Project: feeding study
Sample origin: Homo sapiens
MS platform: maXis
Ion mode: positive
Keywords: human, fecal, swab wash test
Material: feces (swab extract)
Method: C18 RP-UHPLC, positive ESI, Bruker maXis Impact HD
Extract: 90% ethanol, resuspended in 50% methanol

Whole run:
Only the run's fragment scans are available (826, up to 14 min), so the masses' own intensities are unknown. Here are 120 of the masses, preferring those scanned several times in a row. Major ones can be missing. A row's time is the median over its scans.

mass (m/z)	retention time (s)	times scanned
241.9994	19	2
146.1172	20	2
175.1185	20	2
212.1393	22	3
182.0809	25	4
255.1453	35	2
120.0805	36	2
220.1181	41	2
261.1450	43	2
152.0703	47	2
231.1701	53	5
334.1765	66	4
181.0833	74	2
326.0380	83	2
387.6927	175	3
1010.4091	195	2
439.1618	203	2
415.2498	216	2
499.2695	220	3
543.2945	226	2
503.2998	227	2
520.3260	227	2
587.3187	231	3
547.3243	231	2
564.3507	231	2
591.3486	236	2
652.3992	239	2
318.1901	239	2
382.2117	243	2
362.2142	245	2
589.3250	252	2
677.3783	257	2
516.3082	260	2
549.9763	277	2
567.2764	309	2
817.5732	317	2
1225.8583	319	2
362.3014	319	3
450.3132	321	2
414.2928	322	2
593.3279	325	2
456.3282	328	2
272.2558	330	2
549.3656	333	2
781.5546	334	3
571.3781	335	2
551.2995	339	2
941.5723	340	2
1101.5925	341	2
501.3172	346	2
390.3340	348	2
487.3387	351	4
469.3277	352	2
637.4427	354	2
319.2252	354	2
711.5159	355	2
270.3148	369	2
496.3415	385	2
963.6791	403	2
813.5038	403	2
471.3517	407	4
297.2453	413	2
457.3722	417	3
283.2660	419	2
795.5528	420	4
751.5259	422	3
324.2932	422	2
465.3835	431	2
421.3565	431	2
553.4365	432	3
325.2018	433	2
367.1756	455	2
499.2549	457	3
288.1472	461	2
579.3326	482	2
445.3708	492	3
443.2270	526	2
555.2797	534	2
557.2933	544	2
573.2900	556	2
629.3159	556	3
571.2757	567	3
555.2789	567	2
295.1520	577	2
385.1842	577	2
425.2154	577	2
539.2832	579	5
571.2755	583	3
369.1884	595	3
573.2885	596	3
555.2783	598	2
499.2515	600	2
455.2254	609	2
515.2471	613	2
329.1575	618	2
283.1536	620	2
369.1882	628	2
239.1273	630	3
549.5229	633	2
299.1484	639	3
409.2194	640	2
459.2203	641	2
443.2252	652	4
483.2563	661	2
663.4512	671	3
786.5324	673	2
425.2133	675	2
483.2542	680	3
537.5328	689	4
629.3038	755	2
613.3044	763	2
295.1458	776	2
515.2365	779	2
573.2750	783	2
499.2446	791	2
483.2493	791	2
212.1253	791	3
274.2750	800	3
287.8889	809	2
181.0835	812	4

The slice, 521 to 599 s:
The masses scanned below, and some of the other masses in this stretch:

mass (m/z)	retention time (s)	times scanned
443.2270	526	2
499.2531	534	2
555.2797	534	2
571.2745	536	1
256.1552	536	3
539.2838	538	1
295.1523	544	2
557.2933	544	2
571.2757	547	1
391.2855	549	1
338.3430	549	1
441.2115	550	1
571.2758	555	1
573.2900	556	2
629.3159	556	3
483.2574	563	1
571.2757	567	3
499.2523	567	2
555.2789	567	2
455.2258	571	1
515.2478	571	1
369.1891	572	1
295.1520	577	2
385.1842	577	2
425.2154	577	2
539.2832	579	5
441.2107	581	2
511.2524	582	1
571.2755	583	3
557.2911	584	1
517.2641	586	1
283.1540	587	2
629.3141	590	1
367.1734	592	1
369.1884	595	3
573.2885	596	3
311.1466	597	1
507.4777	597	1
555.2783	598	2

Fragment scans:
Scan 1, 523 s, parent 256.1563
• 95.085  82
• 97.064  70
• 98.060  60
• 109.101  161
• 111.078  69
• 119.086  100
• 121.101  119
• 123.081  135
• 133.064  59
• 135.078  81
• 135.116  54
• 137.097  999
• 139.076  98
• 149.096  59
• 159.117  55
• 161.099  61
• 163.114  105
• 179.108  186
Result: Ion formula C13H22NO4+; adduct and structure open. This scan alone may not settle the call. Estimated probability 0.91.
Annotated peaks:
- 159.117: C12H15+
- 149.096: C10H13O+ (C3H9NO3 lost)
- 139.076: C8H11O2+ (C5H11NO2 lost)
- 137.097: C9H13O+ (C4H9NO3 lost)
- 135.116: C10H15+ (C3H7NO4 lost)
- 133.064: C9H9O+
- 121.101: C9H13+ (C4H9NO4 lost)
- 119.086: C9H11+ (C4H11NO4 lost)
- 111.078: C7H11O+ (C6H11NO3 lost)
- 109.101: C8H13+ (C5H9NO4 lost)
- 98.060: C5H8NO+ (C8H14O3 lost)
- 97.064: C6H9O+ (C7H13NO3 lost)
- 95.085: C7H11+ (C6H11NO4 lost)

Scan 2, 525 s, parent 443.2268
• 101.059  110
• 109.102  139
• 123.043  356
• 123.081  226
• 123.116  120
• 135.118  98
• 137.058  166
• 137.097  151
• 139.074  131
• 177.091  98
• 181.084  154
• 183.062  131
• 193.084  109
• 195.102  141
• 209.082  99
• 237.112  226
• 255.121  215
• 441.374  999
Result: Small ions: 137.097 C9H13O+, 109.102 C8H13+.

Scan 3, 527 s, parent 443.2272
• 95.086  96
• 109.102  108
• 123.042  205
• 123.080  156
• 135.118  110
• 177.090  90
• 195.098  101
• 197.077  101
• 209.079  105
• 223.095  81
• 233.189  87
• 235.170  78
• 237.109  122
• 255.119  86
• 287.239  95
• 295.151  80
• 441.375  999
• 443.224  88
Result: Small ions: 135.118 C10H15+, 109.102 C8H13+, 95.086 C7H11+.

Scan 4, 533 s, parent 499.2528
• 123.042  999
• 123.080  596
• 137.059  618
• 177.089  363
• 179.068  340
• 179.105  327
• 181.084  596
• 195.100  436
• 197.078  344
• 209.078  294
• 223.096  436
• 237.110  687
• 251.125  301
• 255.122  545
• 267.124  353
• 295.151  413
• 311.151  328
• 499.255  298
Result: Tentative formulas, best first: C25H39O10+, score 0.20.

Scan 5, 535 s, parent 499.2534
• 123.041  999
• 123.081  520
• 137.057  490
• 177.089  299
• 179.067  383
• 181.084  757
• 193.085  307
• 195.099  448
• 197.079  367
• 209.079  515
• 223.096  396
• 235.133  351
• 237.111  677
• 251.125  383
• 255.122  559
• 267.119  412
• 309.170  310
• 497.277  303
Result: No confident match or formula.

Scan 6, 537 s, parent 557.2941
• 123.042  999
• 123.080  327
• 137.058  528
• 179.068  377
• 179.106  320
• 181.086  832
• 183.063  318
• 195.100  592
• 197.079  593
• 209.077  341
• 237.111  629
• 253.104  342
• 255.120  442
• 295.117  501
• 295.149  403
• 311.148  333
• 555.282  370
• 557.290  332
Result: Tentative formulas, best first: C28H45O11+, score 0.28.

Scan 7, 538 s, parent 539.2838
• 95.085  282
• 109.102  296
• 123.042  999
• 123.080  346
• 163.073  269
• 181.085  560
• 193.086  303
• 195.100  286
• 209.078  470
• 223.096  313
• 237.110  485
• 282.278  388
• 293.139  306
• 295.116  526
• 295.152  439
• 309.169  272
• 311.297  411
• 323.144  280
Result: Small ions: 109.102 C8H13+.

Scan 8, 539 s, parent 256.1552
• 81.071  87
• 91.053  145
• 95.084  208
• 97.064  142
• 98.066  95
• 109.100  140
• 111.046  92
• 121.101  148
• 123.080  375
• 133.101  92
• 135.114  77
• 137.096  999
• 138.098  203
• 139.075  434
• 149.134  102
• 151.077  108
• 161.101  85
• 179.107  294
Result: Ion formula C13H22NO4+; adduct and structure open. This scan alone may not settle the call. Estimated probability 0.95.
Annotated peaks:
- 179.107: C11H15O2+ (C2H7NO2 lost)
- 149.134: C11H17+ (C2H5NO4 lost)
- 139.075: C8H11O2+ (C5H11NO2 lost)
- 137.096: C9H13O+ (C4H9NO3 lost)
- 133.101: C10H13+ (C3H9NO4 lost)
- 121.101: C9H13+ (C4H9NO4 lost)
- 109.100: C8H13+ (C5H9NO4 lost)
- 97.064: C6H9O+ (C7H13NO3 lost)
- 95.084: C7H11+ (C6H11NO4 lost)
- 91.053: C7H7+ (C6H15NO4 lost)
- 81.071: C6H9+ (C7H13NO4 lost)

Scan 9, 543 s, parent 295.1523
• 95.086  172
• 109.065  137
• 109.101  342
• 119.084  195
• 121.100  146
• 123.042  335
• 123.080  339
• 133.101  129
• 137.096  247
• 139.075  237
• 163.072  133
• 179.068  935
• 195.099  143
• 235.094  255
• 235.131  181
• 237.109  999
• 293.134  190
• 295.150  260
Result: Tentative formulas, best first: C16H23O5+, score 0.74. The first would be C16H22O5 as [M+H]+. Assuming C16H23O5+: assigned ions: 237.109 C13H17O4+, 235.131 C14H19O3+, 235.094 C13H15O4+, 195.099 C11H15O3+, 179.068 C10H11O3+, 139.075 C8H11O2+, 137.096 C9H13O+, 133.101 C10H13+, 123.042 C7H7O2+, 121.100 C9H13+, 119.084 C9H11+, 109.101 C8H13+, 109.065 C7H9O+, 95.086 C7H11+. Mass differences fit C2H4O2 to 235.131, C6H10O5 to 133.101.

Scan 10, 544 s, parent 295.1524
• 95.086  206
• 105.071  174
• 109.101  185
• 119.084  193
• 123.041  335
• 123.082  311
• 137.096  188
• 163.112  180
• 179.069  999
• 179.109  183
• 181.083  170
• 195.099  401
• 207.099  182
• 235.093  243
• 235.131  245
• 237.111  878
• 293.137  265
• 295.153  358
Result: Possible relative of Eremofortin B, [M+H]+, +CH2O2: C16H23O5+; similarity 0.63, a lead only. Mass differences fit C2H4O2 to 235.131, C5H8O4 to 163.112.

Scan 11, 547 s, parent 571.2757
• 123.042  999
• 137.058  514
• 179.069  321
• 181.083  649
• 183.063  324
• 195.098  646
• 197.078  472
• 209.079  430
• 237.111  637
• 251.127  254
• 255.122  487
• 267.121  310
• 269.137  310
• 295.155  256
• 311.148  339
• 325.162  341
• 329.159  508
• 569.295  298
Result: Not annotated.

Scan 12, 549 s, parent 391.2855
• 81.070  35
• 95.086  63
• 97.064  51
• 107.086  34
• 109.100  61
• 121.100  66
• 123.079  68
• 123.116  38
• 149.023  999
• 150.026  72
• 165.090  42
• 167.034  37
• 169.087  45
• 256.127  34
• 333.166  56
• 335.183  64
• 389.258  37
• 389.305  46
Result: Ion C24H39O4+, likely [M+H]+ of C24H38O4; structure open. Estimated probability 0.84. Likely class: Benzene and substituted derivatives.
Annotated peaks:
- 169.087: C9H13O3+
- 165.090: C10H13O2+
- 149.023: C8H5O3+
- 121.100: C9H13+
- 109.100: C8H13+
- 97.064: C6H9O+
- 95.086: C7H11+

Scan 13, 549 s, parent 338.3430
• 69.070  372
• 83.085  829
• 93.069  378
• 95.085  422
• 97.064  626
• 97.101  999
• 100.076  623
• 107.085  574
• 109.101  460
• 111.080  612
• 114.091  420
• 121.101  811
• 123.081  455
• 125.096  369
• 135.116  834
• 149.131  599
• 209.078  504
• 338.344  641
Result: Ion C22H44NO+, likely [M+H]+ of C22H43NO; structure open. Estimated probability 0.96. Likely class: Fatty Acyls.
Annotated peaks:
- 338.344: C22H44NO+ precursor
- 149.131: C11H17+
- 135.116: C10H15+
- 125.096: C8H13O+
- 121.101: C9H13+
- 114.091: C6H12NO+
- 111.080: C7H11O+
- 109.101: C8H13+
- 107.085: C8H11+
- 100.076: C5H10NO+
- 97.101: C7H13+
- 97.064: C6H9O+
- 95.085: C7H11+
- 93.069: C7H9+
- 83.085: C6H11+
- 69.070: C5H9+

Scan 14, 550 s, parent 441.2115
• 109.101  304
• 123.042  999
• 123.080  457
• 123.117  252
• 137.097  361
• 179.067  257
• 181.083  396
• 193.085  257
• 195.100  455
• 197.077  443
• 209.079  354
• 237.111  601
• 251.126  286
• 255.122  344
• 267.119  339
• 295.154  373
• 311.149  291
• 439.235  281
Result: Tentative formulas, best first: C23H29N4O5+, score 0.08. Mass differences fit C6H10O4 to 295.154.

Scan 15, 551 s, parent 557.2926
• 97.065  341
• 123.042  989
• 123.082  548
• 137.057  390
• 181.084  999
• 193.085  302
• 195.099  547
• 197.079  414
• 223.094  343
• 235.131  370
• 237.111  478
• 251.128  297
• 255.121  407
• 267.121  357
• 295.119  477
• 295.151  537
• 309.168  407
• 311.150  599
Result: Tentative formulas, best first: C26H46NaO11+, score 0.10.

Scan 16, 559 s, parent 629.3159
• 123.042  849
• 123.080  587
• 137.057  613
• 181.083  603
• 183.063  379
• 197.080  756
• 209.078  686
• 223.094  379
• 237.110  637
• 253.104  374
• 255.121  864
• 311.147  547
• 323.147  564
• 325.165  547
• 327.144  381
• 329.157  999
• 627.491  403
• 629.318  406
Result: Tentative formulas, best first: C31H49O13+, score 0.27.

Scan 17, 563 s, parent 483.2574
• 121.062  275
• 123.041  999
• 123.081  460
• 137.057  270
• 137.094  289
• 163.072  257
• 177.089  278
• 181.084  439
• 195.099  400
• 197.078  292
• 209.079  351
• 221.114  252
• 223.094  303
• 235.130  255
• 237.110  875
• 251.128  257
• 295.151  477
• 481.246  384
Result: No confident match or formula.

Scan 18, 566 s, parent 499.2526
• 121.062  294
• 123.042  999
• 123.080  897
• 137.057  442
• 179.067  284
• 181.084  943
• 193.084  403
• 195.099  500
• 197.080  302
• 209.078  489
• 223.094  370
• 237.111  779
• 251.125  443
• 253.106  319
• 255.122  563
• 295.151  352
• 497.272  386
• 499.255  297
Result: Ion formula probably C23H40NaO10+. Estimated probability 0.56.
Annotated peaks:
- 499.255: C23H40NaO10+ precursor
- 179.067: C8H12NaO3+
- 123.042: C5H8NaO2+

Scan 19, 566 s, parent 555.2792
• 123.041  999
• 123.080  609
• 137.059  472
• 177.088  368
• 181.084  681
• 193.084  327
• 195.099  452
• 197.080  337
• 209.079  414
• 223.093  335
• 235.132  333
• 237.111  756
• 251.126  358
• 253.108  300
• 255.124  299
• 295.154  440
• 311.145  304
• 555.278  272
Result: No confident match or formula.

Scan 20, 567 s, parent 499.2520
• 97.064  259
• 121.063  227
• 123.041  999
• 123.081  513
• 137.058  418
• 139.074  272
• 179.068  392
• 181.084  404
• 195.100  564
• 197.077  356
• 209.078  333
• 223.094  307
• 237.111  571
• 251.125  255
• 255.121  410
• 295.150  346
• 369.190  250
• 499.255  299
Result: Ion formula probably C23H40NaO10+. Estimated probability 0.56.
Annotated peaks:
- 499.255: C23H40NaO10+ precursor
- 197.077: C8H14NaO4+
- 123.041: C5H8NaO2+
- 97.064: C6H9O+

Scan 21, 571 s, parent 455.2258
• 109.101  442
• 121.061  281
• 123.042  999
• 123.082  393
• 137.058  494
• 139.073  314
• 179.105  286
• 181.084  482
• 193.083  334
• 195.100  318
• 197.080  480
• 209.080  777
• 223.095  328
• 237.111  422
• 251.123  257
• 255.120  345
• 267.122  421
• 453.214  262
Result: Ion formula probably C21H36NaO9+. This scan alone may not settle the call. Estimated probability 0.62.
Annotated peaks:
- 251.123: C12H20NaO4+
- 209.080: C11H13O4+
- 121.061: C6H10NaO+
- 109.101: C8H13+

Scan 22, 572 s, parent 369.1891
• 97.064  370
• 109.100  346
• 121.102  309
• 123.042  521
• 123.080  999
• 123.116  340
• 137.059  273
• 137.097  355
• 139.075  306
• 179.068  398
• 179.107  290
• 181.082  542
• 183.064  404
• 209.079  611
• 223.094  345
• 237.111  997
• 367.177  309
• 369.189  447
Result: Ion formula probably C17H30NaO7+. This scan alone may not settle the call. Estimated probability 0.64.
Annotated peaks:
- 369.189: C17H30NaO7+ precursor
- 237.111: C11H18NaO4+ (C6H12O3 lost)
- 223.094: C10H16NaO4+ (C7H14O3 lost)
- 209.079: C9H14NaO4+ (C8H16O3 lost)
- 183.064: C9H11O4+
- 181.082: C8H14NaO3+ (C9H16O4 lost)
- 179.107: C11H15O2+
- 139.075: C8H11O2+
- 137.097: C9H13O+
- 123.116: C9H15+
- 121.102: C9H13+

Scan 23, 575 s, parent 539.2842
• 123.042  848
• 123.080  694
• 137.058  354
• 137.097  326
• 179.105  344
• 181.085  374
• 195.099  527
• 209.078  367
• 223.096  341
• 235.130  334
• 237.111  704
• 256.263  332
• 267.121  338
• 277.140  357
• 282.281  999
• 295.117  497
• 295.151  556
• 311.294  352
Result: Small ions: 137.097 C9H13O+.

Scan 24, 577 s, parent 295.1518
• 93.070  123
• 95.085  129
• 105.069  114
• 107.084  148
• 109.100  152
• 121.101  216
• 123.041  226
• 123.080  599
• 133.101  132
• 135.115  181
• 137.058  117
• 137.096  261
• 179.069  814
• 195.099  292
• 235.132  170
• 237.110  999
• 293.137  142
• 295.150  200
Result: Tentative formulas, best first: C16H23O5+, score 0.70. The first would be C16H22O5 as [M+H]+. Assuming C16H23O5+: fragment formulas: 237.110 C13H17O4+, 235.132 C14H19O3+, 195.099 C11H15O3+, 179.069 C10H11O3+, 137.096 C9H13O+, 137.058 C8H9O2+, 135.115 C10H15+, 133.101 C10H13+, 121.101 C9H13+, 109.100 C8H13+, 107.084 C8H11+, 105.069 C8H9+, 95.085 C7H11+, 93.070 C7H9+. Mass differences fit C2H4O2 to 235.132, C6H10O5 to 133.101.

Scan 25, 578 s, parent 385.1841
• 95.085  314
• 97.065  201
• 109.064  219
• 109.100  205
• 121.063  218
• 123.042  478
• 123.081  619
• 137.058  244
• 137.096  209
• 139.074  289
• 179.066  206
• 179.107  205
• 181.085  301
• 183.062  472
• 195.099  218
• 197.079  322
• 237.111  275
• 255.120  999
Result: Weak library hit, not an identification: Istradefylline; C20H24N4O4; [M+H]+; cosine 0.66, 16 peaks. Tentative formulas, best first: C19H29O8+, score 0.55. The first would be C19H28O8 as [M+H]+. Assuming C19H29O8+: fragments: 255.120 C13H19O5+, 237.111 C13H17O4+, 197.079 C10H13O4+, 195.099 C11H15O3+, 183.062 C9H11O4+, 181.085 C10H13O3+, 179.107 C11H15O2+, 139.074 C8H11O2+, 137.096 C9H13O+, 137.058 C8H9O2+, 123.042 C7H7O2+, 121.063 C8H9O+, 109.100 C8H13+, 109.064 C7H9O+, 97.065 C6H9O+, 95.085 C7H11+.

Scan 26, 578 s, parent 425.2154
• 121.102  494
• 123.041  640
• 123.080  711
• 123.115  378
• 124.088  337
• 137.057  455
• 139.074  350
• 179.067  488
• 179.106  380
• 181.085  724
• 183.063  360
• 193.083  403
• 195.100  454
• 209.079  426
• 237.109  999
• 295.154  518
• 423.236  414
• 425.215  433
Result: Ion C20H34NaO8+, likely [M+Na]+ of C20H34O8; structure open. This scan alone may not settle the call. Estimated probability 0.76.
Annotated peaks:
- 425.215: C20H34NaO8+ precursor
- 295.154: C16H23O5+
- 193.083: C9H14NaO3+
- 179.067: C8H12NaO3+
- 123.041: C5H8NaO2+
- 121.102: C9H13+

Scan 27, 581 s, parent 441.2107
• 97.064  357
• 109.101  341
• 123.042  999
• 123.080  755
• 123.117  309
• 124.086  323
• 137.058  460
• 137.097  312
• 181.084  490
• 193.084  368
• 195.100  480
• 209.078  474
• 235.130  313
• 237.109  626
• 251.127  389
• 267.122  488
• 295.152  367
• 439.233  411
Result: Ion formula probably C20H34NaO9+. This scan alone may not settle the call. Estimated probability 0.76.
Annotated peaks:
- 137.097: C9H13O+
- 123.117: C9H15+
- 109.101: C8H13+

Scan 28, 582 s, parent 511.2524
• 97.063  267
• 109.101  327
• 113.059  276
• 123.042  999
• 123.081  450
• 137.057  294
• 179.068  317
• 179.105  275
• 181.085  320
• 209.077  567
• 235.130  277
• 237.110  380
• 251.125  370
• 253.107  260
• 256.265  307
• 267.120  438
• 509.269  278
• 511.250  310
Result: Small ions: 109.101 C8H13+.

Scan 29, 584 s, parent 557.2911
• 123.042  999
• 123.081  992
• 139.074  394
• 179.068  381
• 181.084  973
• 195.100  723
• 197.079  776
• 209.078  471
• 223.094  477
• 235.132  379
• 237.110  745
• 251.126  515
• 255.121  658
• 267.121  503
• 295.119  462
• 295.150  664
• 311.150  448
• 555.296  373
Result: Tentative formulas, best first: C28H45O11+, score 0.19; C26H46NaO11+, score 0.12.

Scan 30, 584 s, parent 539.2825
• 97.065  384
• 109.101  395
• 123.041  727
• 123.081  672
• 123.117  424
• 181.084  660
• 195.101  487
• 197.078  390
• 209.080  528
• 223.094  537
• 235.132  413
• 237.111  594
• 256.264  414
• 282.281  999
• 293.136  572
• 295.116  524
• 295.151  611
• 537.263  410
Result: Not annotated.

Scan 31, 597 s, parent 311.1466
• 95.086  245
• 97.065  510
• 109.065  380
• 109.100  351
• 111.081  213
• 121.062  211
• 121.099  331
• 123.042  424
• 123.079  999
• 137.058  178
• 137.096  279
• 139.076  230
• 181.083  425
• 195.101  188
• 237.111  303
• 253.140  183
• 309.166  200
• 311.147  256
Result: Ion formula probably C16H23O6+. Estimated probability 0.54.
Annotated peaks:
- 311.147: C16H23O6+ precursor
- 253.140: C14H21O4+ (C2H2O2 lost)
- 237.111: C13H17O4+ (C3H6O2 lost)
- 195.101: C11H15O3+ (C5H8O3 lost)
- 181.083: C10H13O3+ (C6H10O3 lost)
- 139.076: C8H11O2+ (C8H12O4 lost)
- 137.096: C9H13O+ (C7H10O5 lost)
- 137.058: C8H9O2+ (C8H14O4 lost)
- 123.042: C7H7O2+ (C9H16O4 lost)
- 121.099: C9H13+ (C7H10O6 lost)
- 111.081: C7H11O+
- 109.100: C8H13+
- 109.065: C7H9O+
- 97.065: C6H9O+
- 95.086: C7H11+

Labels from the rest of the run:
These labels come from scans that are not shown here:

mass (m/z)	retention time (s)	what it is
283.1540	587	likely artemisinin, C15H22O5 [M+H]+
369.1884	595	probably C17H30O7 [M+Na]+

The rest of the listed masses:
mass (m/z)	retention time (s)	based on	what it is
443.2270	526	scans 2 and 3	unknown
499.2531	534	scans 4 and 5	unknown
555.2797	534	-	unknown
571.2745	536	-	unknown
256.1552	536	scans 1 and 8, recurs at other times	probably C13H22NO4+ (perhaps background, or a peak's tail)
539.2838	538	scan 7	unknown
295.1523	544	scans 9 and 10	unknown
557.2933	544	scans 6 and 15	unknown
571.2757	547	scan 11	unknown
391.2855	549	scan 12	probably C24H38O4 [M+H]+
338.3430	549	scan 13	probably C22H43NO [M+H]+
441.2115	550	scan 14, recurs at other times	unknown (perhaps background, or a peak's tail)
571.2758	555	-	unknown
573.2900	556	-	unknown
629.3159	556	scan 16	unknown
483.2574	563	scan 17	unknown
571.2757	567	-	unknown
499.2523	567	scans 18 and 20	tentatively C23H40NaO10+
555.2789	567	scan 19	unknown
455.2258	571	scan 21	tentatively C21H36NaO9+
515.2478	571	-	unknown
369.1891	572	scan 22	tentatively C17H30NaO7+
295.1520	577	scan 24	unknown
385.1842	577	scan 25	unknown
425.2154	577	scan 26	probably C20H34O8 [M+Na]+
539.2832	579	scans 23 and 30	unknown
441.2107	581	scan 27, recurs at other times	tentatively C20H34NaO9+ (perhaps background, or a peak's tail)
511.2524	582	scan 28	unknown
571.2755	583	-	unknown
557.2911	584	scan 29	unknown
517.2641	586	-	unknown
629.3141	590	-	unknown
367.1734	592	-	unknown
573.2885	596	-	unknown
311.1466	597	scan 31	tentatively C16H23O6+
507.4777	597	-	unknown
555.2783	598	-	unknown